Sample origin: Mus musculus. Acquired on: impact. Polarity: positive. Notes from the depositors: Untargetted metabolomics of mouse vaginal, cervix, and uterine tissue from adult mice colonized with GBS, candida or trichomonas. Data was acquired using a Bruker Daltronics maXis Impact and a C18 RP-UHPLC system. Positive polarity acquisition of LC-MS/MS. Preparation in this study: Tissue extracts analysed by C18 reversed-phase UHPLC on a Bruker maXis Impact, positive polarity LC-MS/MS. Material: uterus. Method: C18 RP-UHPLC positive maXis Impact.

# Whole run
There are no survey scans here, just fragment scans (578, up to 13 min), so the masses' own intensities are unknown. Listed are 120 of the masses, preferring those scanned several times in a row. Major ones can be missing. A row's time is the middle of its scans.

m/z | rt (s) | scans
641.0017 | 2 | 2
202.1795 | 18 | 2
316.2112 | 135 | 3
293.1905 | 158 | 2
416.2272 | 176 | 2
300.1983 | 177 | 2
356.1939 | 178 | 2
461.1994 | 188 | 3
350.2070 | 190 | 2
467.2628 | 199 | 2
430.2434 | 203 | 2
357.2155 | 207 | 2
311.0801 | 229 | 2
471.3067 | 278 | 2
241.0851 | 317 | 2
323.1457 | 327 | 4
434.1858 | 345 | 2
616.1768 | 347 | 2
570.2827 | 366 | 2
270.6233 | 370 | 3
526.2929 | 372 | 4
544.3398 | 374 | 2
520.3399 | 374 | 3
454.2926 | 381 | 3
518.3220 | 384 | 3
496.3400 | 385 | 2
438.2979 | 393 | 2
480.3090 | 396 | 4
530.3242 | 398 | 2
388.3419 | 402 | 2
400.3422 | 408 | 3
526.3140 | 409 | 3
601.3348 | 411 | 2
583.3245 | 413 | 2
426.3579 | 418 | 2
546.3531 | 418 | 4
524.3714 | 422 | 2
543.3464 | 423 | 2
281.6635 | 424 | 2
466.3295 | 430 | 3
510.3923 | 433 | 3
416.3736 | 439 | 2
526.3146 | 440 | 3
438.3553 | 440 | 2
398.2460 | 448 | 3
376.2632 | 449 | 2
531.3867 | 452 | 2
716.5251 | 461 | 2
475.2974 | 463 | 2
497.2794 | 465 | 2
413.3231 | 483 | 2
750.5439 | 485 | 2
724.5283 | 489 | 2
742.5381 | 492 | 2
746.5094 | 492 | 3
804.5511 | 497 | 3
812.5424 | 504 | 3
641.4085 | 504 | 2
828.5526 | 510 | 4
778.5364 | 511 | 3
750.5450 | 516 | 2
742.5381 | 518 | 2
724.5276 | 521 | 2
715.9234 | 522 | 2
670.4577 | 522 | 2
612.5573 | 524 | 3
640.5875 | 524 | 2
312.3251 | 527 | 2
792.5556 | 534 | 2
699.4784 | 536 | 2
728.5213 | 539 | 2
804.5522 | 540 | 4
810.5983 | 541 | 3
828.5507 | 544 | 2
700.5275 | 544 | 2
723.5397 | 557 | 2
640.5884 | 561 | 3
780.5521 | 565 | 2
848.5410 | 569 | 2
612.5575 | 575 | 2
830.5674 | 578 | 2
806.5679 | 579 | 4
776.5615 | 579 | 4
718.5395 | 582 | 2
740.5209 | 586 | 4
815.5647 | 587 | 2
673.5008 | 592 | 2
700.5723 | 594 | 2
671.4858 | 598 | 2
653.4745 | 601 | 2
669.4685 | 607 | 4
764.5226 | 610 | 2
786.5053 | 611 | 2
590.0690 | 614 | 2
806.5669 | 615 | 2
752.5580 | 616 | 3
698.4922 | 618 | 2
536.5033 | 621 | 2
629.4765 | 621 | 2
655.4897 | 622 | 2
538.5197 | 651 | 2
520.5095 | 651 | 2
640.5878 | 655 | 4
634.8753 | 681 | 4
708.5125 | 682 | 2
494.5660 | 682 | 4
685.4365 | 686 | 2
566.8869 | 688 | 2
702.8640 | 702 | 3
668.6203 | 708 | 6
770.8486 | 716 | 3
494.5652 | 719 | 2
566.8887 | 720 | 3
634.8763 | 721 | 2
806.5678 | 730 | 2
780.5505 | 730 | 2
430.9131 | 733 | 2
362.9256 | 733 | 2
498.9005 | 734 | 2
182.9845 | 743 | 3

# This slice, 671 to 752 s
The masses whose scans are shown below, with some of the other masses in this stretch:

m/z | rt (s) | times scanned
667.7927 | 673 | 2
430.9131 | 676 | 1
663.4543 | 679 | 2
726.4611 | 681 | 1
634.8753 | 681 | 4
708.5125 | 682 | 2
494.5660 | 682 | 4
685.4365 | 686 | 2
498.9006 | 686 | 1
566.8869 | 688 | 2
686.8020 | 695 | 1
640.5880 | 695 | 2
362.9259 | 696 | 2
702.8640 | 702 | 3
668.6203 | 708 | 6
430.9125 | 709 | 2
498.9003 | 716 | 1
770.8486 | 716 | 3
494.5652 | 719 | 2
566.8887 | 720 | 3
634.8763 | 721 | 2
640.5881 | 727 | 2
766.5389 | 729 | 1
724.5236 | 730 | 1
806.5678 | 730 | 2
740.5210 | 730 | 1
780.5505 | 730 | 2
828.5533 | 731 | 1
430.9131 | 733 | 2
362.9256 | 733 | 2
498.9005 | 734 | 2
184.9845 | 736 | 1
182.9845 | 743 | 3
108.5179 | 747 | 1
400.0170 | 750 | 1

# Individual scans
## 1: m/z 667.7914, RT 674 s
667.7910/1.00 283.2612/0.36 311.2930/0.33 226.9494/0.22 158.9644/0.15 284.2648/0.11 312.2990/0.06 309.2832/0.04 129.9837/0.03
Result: Reads as inorganic or metal-containing ion. A better scan would help confirm this. (p = 0.76)

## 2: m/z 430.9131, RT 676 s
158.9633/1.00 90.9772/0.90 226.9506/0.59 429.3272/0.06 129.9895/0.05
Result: Reads as salt cluster ion. (p = 0.80)

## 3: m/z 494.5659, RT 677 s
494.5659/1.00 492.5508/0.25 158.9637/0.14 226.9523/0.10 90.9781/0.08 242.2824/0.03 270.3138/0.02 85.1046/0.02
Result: Ion formula probably C34H72N+.

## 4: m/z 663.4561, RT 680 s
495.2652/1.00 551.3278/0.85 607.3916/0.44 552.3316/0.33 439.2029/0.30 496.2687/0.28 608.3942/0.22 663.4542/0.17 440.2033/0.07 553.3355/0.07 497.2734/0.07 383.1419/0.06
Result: [M+H]+, C42H63O4P, C(C)(C)(C)c1cc(C(C)(C)C)ccc1OP(=O)(Oc1ccc(C(C)(C)C)cc1C(C)(C)C)Oc1ccc(C(C)(C)C)cc1C(C)(C)C, Tris(2,4-di-tert-butylphenyl)phosphate [level 2] No standard was run, so an isomer is possible. Belongs to Organic phosphoric acids and derivatives.
Fragment ions: 383.1419: C22H24O4P+ | 439.2029: C26H32O4P+ | 495.2652: C30H40O4P+ | 551.3278: C34H48O4P+ | 607.3916: C38H56O4P+ (loss of C4H8) | 663.4542: C42H64O4P+ precursor

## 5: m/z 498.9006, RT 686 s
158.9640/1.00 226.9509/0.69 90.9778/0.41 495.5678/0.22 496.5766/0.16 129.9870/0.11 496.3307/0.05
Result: Reads as salt cluster ion. (p = 0.96)

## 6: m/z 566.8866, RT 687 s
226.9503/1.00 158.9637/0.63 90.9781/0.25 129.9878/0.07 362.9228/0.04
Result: Reads as salt cluster ion. (p = 0.80)

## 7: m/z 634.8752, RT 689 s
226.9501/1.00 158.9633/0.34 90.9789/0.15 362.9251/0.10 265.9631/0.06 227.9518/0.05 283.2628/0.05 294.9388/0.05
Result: Reads as salt cluster ion. (p = 0.80)

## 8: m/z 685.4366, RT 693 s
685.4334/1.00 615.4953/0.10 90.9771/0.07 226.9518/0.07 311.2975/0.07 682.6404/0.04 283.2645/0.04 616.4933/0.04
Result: Ion formula probably C42H63NaO4P+. This ion alone may not settle the call.

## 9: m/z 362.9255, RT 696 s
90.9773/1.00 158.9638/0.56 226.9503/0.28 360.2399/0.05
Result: Reads as salt cluster ion. (p = 0.80)

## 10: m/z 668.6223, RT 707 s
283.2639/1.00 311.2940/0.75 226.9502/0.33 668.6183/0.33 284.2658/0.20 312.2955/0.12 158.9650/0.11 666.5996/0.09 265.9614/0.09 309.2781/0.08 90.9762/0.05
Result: Ion formula probably C41H82NO5+.
Fragment ions: 283.2639: C18H35O2+ | 309.2781: C20H37O2+ | 311.2940: C20H39O2+ | 668.6183: C41H82NO5+ precursor

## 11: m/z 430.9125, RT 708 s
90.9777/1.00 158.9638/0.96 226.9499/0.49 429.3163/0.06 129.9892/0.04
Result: Reads as salt cluster ion. (p = 0.80)

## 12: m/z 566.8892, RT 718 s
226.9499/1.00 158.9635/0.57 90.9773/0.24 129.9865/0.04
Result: Reads as salt cluster ion. (p = 0.80)

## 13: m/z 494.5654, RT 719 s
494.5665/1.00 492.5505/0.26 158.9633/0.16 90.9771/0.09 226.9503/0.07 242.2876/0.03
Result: Ion formula probably C34H72N+.

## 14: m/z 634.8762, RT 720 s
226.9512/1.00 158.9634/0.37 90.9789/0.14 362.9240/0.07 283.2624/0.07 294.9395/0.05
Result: Reads as salt cluster ion. (p = 0.80)

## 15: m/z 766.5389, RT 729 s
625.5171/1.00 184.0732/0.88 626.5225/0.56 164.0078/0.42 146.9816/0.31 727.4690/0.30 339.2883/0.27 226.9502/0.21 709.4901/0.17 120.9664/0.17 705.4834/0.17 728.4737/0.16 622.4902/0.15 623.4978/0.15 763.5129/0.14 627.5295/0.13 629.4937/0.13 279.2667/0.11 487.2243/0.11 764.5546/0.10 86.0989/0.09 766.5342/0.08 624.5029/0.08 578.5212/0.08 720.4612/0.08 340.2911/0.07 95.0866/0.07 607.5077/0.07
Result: The ion is C43H77NO8P+.

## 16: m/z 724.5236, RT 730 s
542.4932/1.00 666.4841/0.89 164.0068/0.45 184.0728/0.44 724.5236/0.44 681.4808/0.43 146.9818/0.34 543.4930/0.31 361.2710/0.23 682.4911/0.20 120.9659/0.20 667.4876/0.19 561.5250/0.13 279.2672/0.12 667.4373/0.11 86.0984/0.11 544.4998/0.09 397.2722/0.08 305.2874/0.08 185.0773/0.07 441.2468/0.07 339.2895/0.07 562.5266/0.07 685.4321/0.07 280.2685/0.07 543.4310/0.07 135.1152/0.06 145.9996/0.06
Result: Ion formula probably C41H75NO7P+. A better scan would help confirm this. (p = 0.83).
Fragment ions: 145.9996: C4H5NO3P+ | 279.2672: C19H35O+ | 339.2895: C21H39O3+ | 542.4932: C36H64NO2+ | 543.4930: C40H63+ | 561.5250: C37H69O3+ | 666.4841: C38H69NO6P+ (loss of C3H6O) | 682.4911: C39H71O7P+• | 724.5236: C41H75NO7P+ precursor

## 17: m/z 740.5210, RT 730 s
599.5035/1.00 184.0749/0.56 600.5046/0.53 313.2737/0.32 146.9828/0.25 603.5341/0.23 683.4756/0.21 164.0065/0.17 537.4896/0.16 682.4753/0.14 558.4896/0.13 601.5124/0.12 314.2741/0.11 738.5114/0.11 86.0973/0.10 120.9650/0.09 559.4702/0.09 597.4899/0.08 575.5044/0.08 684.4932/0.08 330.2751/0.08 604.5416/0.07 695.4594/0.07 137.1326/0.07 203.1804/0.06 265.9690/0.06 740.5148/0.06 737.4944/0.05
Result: The ion is C41H75NO8P+. (p = 0.99). Class: Glycerophospholipids.
Fragment ions: 86.0973: C5H12N+ | 137.1326: C10H17+ | 203.1804: C15H23+ | 313.2737: C19H37O3+ | 537.4896: C34H65O4+ | 558.4896: C36H64NO3+ | 559.4702: C36H63O4+ | 575.5044: C37H67O4+ | 597.4899: C39H65O4+ | 599.5035: C39H67O4+ | 603.5341: C39H71O4+

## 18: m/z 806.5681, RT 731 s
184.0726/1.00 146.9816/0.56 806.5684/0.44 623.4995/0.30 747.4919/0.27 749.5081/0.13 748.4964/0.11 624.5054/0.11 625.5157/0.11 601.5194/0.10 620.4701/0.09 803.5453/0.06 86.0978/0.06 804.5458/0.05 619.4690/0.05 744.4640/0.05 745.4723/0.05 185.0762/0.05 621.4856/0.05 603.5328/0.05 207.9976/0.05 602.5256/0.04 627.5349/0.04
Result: Likely formula C46H80NO8P ([M+H]+, ion C46H81NO8P+). (p = 0.88). Class: Glycerophospholipids. A better scan would help confirm this.
Fragment ions: 601.5194: C39H69O4+ | 603.5328: C39H71O4+ | 619.4690: C34H68O7P+ | 623.4995: C34H72O7P+ | 625.5157: C34H74O7P+ | 627.5349: C41H71O4+ | 806.5684: C46H81NO8P+ precursor

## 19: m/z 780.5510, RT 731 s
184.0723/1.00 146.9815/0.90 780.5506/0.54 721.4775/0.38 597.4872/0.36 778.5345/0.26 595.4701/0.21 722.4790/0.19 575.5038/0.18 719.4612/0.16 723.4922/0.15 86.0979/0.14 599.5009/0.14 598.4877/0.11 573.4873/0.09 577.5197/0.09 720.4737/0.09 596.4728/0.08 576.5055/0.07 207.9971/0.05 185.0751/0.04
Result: A weak lead: PC 36:5, C44H78NO8P, [M+H]+. (p = 0.56).
Fragment ions: 573.4873: C37H65O4+ | 575.5038: C37H67O4+ | 577.5197: C37H69O4+ | 599.5009: C39H67O4+ | 721.4775: C41H70O8P+ (loss of C3H9N) | 780.5506: C44H79NO8P+ precursor

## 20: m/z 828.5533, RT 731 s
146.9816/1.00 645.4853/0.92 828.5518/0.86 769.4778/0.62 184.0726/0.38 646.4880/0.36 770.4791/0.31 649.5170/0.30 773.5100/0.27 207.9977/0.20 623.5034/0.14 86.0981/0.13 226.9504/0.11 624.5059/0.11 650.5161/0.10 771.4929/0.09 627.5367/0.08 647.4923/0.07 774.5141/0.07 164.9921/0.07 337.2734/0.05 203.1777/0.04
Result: The ion is C46H80NNaO8P+. (p = 0.98).
Fragment ions: 146.9816: C2H5NaO4P+ | 164.9921: C2H7NaO5P+ | 207.9977: C3H8NNaO6P+ | 337.2734: C21H37O3+ | 627.5367: C41H71O4+ | 650.5161: C42H68NO4+ | 769.4778: C43H71NaO8P+ (loss of C3H9N) | 771.4929: C43H73NaO8P+ (loss of C3H7N) | 828.5518: C46H80NNaO8P+ precursor

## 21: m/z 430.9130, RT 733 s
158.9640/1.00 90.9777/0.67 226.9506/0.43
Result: Reads as salt cluster ion. (p = 0.84)

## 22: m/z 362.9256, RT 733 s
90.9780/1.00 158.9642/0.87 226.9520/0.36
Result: Reads as salt cluster ion. (p = 0.94)

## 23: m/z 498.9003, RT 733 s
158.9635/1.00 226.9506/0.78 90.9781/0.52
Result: Reads as salt cluster ion. (p = 0.96)

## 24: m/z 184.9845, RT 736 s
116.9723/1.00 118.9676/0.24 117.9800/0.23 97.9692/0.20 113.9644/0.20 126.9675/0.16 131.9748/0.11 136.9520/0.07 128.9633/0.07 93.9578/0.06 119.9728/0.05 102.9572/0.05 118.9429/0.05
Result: Reads as inorganic or metal-containing ion. (p = 0.80)

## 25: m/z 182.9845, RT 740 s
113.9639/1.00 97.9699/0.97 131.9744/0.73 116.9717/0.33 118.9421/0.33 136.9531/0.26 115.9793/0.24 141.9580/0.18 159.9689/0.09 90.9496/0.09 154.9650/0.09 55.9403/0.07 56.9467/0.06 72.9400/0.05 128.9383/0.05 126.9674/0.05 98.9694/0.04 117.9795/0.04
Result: Reads as inorganic or metal-containing ion. (p = 0.80)

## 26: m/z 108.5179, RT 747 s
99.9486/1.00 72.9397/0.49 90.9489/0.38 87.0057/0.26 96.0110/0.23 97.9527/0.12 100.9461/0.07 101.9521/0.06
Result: Reads as inorganic or metal-containing ion. A better scan would help confirm this. (p = 0.73)

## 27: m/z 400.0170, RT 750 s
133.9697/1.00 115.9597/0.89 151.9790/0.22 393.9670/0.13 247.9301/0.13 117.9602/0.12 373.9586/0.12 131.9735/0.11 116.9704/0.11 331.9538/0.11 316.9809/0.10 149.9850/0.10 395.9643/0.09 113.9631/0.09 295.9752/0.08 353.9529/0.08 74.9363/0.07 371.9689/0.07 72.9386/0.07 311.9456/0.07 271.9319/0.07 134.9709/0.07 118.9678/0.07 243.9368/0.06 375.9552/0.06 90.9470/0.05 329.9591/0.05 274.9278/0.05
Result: Reads as inorganic or metal-containing ion. (p = 0.80)

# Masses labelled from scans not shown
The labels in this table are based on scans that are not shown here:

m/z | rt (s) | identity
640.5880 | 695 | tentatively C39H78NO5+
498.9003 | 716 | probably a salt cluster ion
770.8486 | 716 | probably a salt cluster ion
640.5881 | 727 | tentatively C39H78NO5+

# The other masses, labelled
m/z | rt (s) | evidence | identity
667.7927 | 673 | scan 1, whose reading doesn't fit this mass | unknown
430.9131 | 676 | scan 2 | probably a salt cluster ion
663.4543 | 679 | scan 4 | putatively Tris(2,4-di-tert-butylphenyl)phosphate, C42H63O4P [M+H]+, usually a lab contaminant
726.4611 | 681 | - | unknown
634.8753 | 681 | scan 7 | probably a salt cluster ion
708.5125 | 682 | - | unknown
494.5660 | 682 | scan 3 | tentatively C34H72N+
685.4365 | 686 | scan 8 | tentatively C42H63NaO4P+
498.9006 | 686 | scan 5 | probably a salt cluster ion
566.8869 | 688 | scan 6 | probably a salt cluster ion
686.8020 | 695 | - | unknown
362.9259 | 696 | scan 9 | probably a salt cluster ion
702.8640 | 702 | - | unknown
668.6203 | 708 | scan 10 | tentatively C41H82NO5+
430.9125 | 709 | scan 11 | probably a salt cluster ion
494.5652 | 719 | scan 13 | tentatively C34H72N+
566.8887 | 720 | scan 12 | probably a salt cluster ion
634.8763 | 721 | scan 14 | probably a salt cluster ion
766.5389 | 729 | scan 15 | probably C43H77NO8P+
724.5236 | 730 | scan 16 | tentatively C41H75NO7P+
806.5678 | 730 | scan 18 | probably C46H80NO8P [M+H]+
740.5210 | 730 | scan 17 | C41H75NO8P+
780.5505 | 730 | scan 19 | tentatively PC 36:5, C44H78NO8P [M+H]+
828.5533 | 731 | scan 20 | C46H80NNaO8P+
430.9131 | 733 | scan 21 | probably a salt cluster ion
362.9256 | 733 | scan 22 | probably a salt cluster ion
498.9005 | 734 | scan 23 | probably a salt cluster ion
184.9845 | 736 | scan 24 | probably an inorganic or metal-containing ion
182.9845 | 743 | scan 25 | probably an inorganic or metal-containing ion
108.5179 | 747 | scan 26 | probably an inorganic or metal-containing ion
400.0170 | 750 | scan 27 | probably an inorganic or metal-containing ion